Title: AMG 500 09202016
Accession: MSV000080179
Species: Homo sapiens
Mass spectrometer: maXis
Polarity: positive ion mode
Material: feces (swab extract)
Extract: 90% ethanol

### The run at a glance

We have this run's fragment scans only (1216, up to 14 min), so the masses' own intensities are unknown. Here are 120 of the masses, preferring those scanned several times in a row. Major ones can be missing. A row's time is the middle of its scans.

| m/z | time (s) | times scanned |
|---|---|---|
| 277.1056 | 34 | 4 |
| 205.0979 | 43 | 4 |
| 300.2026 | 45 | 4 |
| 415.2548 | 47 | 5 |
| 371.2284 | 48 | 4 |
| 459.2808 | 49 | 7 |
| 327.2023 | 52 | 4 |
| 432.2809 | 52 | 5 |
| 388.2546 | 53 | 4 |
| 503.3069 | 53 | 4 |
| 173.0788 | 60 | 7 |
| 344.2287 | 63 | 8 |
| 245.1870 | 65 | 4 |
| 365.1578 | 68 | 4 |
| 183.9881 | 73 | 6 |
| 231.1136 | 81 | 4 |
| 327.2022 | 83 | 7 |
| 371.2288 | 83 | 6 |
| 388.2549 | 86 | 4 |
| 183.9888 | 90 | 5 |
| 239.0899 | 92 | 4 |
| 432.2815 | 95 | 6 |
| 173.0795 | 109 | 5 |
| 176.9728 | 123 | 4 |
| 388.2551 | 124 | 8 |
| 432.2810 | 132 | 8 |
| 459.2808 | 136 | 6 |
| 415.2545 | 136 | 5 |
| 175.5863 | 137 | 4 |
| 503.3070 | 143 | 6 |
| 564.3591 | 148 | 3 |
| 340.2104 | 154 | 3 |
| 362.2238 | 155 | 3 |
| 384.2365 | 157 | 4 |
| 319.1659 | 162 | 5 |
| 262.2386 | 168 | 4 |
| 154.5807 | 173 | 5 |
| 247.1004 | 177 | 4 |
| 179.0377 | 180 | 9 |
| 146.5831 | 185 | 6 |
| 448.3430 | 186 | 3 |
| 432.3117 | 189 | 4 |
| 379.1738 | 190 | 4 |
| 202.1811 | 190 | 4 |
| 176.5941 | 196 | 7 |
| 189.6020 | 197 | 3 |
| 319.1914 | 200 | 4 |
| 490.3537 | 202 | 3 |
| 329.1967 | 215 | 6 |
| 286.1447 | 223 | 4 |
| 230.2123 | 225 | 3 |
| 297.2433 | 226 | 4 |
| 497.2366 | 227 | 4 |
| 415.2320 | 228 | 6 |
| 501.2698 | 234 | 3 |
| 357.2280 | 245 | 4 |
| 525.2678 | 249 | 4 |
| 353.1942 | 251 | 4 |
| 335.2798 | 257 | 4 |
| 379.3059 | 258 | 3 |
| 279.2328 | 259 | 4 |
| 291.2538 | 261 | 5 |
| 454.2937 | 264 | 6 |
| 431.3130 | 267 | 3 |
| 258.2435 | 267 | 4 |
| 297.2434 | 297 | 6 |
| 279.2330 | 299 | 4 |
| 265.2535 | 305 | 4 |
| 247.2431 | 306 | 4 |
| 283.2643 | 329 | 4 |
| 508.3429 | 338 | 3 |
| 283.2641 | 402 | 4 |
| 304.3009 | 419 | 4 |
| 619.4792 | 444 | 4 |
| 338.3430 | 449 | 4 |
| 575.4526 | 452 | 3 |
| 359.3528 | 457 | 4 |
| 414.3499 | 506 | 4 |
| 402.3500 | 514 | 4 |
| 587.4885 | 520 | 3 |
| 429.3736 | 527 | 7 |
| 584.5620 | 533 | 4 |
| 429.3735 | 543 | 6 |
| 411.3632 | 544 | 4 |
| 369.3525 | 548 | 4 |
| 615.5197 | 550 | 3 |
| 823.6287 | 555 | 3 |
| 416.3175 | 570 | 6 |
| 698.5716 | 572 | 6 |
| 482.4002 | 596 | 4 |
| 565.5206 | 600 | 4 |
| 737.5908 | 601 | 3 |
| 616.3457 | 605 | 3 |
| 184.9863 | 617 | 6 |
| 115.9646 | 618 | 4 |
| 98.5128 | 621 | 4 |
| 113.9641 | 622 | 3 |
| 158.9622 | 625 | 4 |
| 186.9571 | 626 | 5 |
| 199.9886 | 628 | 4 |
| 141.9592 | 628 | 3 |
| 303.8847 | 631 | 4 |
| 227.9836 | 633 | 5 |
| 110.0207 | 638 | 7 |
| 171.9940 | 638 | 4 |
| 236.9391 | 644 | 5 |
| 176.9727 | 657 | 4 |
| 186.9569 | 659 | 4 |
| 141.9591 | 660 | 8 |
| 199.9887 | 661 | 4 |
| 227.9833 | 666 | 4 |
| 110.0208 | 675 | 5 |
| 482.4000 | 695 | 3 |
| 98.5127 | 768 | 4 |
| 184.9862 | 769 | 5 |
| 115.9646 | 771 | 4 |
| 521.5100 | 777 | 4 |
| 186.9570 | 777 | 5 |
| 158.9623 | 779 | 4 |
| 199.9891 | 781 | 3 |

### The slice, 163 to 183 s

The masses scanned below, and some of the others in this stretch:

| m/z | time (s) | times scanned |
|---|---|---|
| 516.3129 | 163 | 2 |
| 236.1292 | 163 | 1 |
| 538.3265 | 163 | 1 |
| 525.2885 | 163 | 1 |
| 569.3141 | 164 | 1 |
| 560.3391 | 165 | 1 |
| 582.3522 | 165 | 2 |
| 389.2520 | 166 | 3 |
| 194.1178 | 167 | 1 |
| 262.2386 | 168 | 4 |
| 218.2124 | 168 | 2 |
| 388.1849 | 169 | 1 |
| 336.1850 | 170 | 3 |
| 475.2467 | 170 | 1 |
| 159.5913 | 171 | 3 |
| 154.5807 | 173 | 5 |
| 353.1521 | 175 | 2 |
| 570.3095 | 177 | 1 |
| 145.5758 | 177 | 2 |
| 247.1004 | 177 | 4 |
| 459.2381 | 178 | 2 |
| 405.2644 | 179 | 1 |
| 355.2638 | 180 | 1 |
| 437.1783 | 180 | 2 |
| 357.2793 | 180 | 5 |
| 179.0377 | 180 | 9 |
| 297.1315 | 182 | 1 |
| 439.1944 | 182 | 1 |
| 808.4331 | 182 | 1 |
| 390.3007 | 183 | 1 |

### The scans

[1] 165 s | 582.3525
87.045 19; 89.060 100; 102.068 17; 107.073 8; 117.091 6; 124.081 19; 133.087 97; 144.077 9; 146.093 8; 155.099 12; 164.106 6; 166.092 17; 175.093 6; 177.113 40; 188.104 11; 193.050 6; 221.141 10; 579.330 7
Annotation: Fragments with one fitting formula: 146.093 C5H12N3O2+, 133.087 C6H13O3+, 89.060 C4H9O2+, 87.045 C4H7O2+. Often a marker: 133.087 (polyethylene glycol unit), 89.060 (polyethylene glycol unit); isomers are possible.

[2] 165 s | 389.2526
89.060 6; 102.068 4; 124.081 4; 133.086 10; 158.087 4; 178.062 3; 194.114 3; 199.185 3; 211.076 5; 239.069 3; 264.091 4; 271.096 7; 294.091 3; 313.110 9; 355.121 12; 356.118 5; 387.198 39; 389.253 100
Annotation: Fragments with one fitting formula: 89.060 C4H9O2+.

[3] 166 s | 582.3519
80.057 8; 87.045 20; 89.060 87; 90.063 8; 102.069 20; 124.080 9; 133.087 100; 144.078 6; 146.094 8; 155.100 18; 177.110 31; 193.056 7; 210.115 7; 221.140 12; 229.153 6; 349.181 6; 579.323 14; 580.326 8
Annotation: Fragments with one fitting formula: 133.087 C6H13O3+, 89.060 C4H9O2+, 87.045 C4H7O2+. Often a marker: 133.087 (polyethylene glycol unit), 89.060 (polyethylene glycol unit); isomers are possible.

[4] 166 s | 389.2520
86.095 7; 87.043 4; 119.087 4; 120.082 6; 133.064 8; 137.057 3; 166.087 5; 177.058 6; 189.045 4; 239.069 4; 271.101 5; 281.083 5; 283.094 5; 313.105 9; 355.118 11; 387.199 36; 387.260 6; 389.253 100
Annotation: Fragments with one fitting formula: 120.082 C8H10N+, 119.087 C9H11+. Often a marker: 120.082 (phenylalanine immonium); isomers are possible.

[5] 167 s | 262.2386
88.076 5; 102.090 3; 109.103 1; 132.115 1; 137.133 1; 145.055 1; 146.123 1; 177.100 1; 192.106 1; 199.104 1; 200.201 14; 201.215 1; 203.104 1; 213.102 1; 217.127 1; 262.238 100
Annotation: Likely formula C14H31NO3 ([M+H]+, ion C14H32NO3+). A better scan would help confirm this.
Assigned peaks:
- 262.238 = C14H32NO3+ precursor
- 200.201 = C12H26NO+ (C2H6O2 lost)
- 137.133 = C10H17+
- 88.076 = C4H10NO+ (C10H22O2 lost)

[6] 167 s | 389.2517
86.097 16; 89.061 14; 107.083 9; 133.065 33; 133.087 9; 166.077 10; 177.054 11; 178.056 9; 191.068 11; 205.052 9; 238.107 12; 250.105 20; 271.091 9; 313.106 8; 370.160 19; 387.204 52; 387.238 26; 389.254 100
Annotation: Fragments with one fitting formula: 133.087 C6H13O3+, 86.097 C5H12N+. Often a marker: 133.087 (polyethylene glycol unit), 86.097 (leucine or isoleucine immonium); isomers are possible.

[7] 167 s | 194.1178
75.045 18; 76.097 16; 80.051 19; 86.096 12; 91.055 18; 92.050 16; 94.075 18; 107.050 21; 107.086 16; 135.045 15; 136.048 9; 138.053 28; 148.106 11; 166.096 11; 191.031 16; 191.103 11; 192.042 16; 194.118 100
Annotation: Likely formula C11H15NO2 ([M+H]+, ion C11H16NO2+).

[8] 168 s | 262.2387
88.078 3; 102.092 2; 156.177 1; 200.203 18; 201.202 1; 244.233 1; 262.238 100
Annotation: The ion is C14H32NO3+. A better scan would help confirm this.

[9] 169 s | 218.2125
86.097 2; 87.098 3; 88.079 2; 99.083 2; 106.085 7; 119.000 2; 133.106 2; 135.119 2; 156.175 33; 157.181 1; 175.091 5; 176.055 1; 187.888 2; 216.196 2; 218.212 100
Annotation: Likely formula C12H27NO2 ([M+H]+, ion C12H28NO2+).
Possible structures (probability):
- Dodecanoic acid, CCCCCCCCCCCC(=O)O as [M+NH4]+: 12%
- 2-(10-aminodecoxy)ethanol, NCCCCCCCCCCOCCO as [M+H]+: 8%
- 2-[2-(octan-2-ylamino)ethoxy]ethanol, CCCCCCC(C)NCCOCCO as [M+H]+: 4%
- not listed: 76%
Assigned peaks:
- 218.212 = C12H28NO2+ precursor
- 156.175 = C10H22N+ (C2H6O2 lost)
- 86.097 = C5H12N+ (C7H16O2 lost)

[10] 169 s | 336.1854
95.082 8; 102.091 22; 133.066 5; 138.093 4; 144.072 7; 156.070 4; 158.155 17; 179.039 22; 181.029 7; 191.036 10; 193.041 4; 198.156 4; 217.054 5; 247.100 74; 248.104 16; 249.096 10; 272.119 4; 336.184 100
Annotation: Tentatively Hydroxychloroquine, CCN(CCO)CCCC(C)Nc1ccnc2cc(Cl)ccc12 (C18H26ClN3O, [M+H]+). Likely class: Quinolines and derivatives.
Possible structures for C18H26ClN3O [M+H]+ (probability):
- Hydroxychloroquine, CCN(CCO)CCCC(C)Nc1ccnc2cc(Cl)ccc12: 56%
- CCN(CCO)CCCC(C)Nc1ccnc2ccc(Cl)cc12: 4%
- not listed: 40%
Assigned peaks:
- 336.184 = C18H27ClN3O+ precursor
- 247.100 = C14H16ClN2+ (C4H11NO lost)
- 179.039 = C9H8ClN2+ (C9H19NO lost)
- 158.155 = C9H20NO+ (C9H7ClN2 lost)
- 138.093 = C8H12NO+ (C10H15ClN2 lost)
- 102.091 = C5H12NO+

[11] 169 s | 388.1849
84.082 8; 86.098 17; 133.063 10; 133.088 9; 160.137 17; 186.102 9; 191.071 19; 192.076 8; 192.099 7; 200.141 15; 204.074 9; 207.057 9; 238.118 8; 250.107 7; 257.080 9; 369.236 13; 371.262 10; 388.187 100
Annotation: Fragments with one fitting formula: 84.082 C5H10N+. Often a marker: 84.082 (lysine or pipecolate immonium); isomers are possible.

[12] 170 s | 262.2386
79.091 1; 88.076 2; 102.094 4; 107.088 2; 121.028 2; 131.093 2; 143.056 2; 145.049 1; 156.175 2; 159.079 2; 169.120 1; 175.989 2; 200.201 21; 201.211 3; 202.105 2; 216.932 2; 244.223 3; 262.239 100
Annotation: Best ion formula, uncertain: C14H32NO3+.
Assigned peaks:
- 262.239 = C14H32NO3+ precursor
- 200.201 = C12H26NO+ (C2H6O2 lost)
- 156.175 = C10H22N+ (C4H10O3 lost)
- 88.076 = C4H10NO+ (C10H22O2 lost)

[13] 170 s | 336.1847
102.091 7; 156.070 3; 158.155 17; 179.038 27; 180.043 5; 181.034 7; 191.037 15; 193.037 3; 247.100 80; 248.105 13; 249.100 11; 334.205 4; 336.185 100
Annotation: C18H26ClN3O, [M+H]+: Hydroxychloroquine or an isomer (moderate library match). CCN(CCO)CCCC(C)Nc1ccnc2cc(Cl)ccc12.
Assigned peaks:
- 336.185 = C18H27ClN3O+ precursor
- 247.100 = C14H16ClN2+ (C4H11NO lost)
- 191.037 = C10H8ClN2+ (C8H19NO lost)
- 179.038 = C9H8ClN2+ (C9H19NO lost)
- 158.155 = C9H20NO+ (C9H7ClN2 lost)
- 102.091 = C5H12NO+

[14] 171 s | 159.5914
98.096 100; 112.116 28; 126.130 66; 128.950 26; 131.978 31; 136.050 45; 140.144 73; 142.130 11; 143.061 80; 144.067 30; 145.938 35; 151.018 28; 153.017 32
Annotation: Unknown.

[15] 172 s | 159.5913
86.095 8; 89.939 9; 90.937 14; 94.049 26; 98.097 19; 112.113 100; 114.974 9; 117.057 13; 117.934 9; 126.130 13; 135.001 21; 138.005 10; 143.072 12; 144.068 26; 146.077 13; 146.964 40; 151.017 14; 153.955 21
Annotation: No annotation.

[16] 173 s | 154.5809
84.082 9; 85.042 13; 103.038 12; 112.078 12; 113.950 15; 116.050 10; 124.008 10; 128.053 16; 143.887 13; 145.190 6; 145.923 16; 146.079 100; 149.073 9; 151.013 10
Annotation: Unassigned.

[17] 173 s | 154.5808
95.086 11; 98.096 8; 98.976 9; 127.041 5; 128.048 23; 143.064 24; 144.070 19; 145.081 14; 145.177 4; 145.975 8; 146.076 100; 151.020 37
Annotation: Not annotated.

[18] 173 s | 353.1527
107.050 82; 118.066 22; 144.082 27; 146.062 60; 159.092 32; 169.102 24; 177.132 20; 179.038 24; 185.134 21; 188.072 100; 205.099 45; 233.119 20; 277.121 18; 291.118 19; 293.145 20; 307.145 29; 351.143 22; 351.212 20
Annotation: Fragments with one fitting formula: 169.102 C13H13+, 159.092 C10H11N2+, 144.082 C10H10N+, 118.066 C8H8N+, 107.050 C7H7O+. Often a marker: 159.092 (tryptophan immonium); isomers are possible.

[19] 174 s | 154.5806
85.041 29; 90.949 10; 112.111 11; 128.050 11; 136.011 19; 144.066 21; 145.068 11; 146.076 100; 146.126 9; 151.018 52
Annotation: Unknown.

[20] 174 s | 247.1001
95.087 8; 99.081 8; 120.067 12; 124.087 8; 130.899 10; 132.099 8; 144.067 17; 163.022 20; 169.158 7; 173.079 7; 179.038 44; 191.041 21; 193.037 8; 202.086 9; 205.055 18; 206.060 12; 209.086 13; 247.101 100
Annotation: Best ion formula, uncertain: C14H16ClN2+.

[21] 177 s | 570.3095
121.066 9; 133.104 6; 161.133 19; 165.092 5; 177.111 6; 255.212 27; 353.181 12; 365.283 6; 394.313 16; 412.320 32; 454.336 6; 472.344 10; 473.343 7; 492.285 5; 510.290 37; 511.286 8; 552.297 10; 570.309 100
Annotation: Likely formula C29H47NO8S ([M+H]+, ion C29H48NO8S+). Likely class: Steroids and steroid derivatives.
Assigned peaks:
- 570.309 = C29H48NO8S+ precursor
- 510.290 = C27H44NO6S+ (C2H4O2 lost)
- 472.344 = C29H46NO4+ (H2O4S lost)
- 454.336 = C26H48NO3S+ (C3O5 lost)
- 353.181 = C19H29O4S+
- 255.212 = C19H27+
- 165.092 = C10H13O2+
- 161.133 = C12H17+
- 121.066 = C8H9O+

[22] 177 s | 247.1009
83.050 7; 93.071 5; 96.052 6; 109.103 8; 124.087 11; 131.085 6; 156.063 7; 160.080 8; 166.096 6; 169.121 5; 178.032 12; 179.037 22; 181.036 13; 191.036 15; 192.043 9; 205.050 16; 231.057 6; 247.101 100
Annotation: Best ion formula, uncertain: C14H16ClN2+.

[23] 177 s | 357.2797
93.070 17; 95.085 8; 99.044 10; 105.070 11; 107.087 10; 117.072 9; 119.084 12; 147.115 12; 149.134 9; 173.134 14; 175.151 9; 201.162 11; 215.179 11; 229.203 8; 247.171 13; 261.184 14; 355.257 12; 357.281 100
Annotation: The ion is C24H37O2+.

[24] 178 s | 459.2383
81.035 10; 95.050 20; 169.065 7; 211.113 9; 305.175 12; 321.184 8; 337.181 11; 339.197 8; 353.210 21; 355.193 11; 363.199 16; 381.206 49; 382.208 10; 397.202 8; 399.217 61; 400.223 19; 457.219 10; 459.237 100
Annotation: Likely formula C26H34O7 ([M+H]+, ion C26H35O7+).
Assigned peaks:
- 459.237 = C26H35O7+ precursor
- 399.217 = C24H31O5+ (C2H4O2 lost)
- 397.202 = C24H29O5+ (C2H6O2 lost)
- 381.206 = C24H29O4+ (C2H6O3 lost)
- 355.193 = C22H27O4+ (C4H8O3 lost)
- 339.197 = C22H27O3+ (C4H8O4 lost)
- 337.181 = C22H25O3+ (C4H10O4 lost)
- 305.175 = C18H25O4+ (C8H10O3 lost)
- 211.113 = C15H15O+
- 169.065 = C12H9O+
- 95.050 = C6H7O+

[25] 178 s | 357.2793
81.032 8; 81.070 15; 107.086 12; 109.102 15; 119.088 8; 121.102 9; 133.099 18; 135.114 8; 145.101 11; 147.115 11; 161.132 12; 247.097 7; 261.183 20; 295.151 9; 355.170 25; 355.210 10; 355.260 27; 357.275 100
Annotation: Fragments with one fitting formula: 161.132 C12H17+, 145.101 C11H13+, 121.102 C9H13+, 109.102 C8H13+, 107.086 C8H11+, 81.070 C6H9+.

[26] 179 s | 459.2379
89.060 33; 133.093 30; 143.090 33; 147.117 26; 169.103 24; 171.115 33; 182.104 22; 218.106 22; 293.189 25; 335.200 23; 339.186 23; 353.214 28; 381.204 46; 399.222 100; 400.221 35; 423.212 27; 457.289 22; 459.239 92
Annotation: The ion is C26H35O7+. A better scan would help confirm this.

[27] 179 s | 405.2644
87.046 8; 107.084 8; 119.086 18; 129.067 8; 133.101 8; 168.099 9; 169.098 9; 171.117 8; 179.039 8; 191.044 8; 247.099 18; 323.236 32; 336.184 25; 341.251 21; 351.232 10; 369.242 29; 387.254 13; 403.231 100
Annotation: The ion is C24H37O5+. Some main peaks are unassigned, so the spectrum may be mixed.

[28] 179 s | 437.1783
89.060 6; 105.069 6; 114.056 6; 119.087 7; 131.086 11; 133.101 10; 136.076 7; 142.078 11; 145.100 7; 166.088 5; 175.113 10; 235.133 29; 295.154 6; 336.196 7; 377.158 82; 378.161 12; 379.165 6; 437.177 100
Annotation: Best ion formula, uncertain: C20H30NaO9+.
Assigned peaks:
- 437.177 = C20H30NaO9+ precursor
- 377.158 = C18H26NaO7+ (C2H4O2 lost)
- 235.133 = C14H19O3+
- 175.113 = C12H15O+
- 142.078 = C11H10+•
- 133.101 = C10H13+
- 131.086 = C10H11+
- 119.087 = C9H11+
- 105.069 = C8H9+
- 89.060 = C4H9O2+

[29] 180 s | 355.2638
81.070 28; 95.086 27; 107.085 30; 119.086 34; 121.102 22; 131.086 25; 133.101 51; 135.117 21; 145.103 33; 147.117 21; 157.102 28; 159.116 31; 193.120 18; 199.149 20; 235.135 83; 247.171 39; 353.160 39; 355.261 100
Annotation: Fragments with one fitting formula: 157.102 C12H13+, 147.117 C11H15+, 135.117 C10H15+, 133.101 C10H13+, 131.086 C10H11+, 121.102 C9H13+, 119.086 C9H11+, 107.085 C8H11+, 95.086 C7H11+, 81.070 C6H9+.

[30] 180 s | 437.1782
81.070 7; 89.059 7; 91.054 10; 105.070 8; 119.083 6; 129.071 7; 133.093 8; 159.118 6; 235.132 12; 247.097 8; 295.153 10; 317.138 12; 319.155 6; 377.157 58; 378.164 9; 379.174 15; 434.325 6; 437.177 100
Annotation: Best ion formula, uncertain: C20H30NaO9+.
Assigned peaks:
- 437.177 = C20H30NaO9+ precursor
- 378.164 = C18H27NaO7+•
- 377.157 = C18H26NaO7+ (C2H4O2 lost)
- 319.155 = C18H23O5+
- 247.097 = C14H15O4+
- 235.132 = C12H20NaO3+
- 159.118 = C12H15+
- 105.070 = C8H9+
- 91.054 = C7H7+
- 89.059 = C4H9O2+
- 81.070 = C6H9+

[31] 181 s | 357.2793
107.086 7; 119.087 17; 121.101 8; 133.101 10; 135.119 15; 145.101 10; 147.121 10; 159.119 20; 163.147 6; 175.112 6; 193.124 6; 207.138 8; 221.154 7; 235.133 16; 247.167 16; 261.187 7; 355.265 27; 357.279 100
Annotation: The ion is C24H37O2+.

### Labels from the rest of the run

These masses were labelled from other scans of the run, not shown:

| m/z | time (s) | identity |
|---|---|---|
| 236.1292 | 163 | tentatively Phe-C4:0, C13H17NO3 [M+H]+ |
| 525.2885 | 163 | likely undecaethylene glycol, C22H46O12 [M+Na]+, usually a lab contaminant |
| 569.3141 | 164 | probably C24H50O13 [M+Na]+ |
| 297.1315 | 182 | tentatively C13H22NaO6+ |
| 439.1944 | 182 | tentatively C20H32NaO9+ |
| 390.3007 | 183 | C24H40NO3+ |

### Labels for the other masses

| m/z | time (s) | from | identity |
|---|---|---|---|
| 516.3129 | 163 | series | probably an ethoxylated polymer, in a series 44.026 Da apart in neutral mass |
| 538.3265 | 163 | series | probably an ethoxylated polymer, in a series 44.026 Da apart in neutral mass |
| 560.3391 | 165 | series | probably an ethoxylated polymer, in a series 44.026 Da apart in neutral mass |
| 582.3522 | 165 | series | probably an ethoxylated polymer, in a series 44.026 Da apart in neutral mass |
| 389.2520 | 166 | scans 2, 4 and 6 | no label |
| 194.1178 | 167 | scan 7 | probably C11H15NO2 [M+H]+ |
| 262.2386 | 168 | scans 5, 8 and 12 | probably C14H31NO3 [M+H]+ |
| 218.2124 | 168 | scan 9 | probably C12H27NO2 [M+H]+ |
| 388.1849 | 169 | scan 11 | no label |
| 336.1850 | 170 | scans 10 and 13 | tentatively Hydroxychloroquine, C18H26ClN3O [M+H]+ |
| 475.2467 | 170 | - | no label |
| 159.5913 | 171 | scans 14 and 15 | no label |
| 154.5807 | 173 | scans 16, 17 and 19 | no label |
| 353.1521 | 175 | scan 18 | no label |
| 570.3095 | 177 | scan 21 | probably C29H47NO8S [M+H]+ |
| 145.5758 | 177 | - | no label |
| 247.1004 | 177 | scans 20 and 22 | tentatively C14H16ClN2+ |
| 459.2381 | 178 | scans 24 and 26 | probably C26H34O7 [M+H]+ |
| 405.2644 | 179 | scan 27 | probably C24H37O5+ (the spectrum may be mixed) |
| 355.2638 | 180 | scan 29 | no label |
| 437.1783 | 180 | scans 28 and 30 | tentatively C20H30NaO9+ |
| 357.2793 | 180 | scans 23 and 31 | probably C24H37O2+ |
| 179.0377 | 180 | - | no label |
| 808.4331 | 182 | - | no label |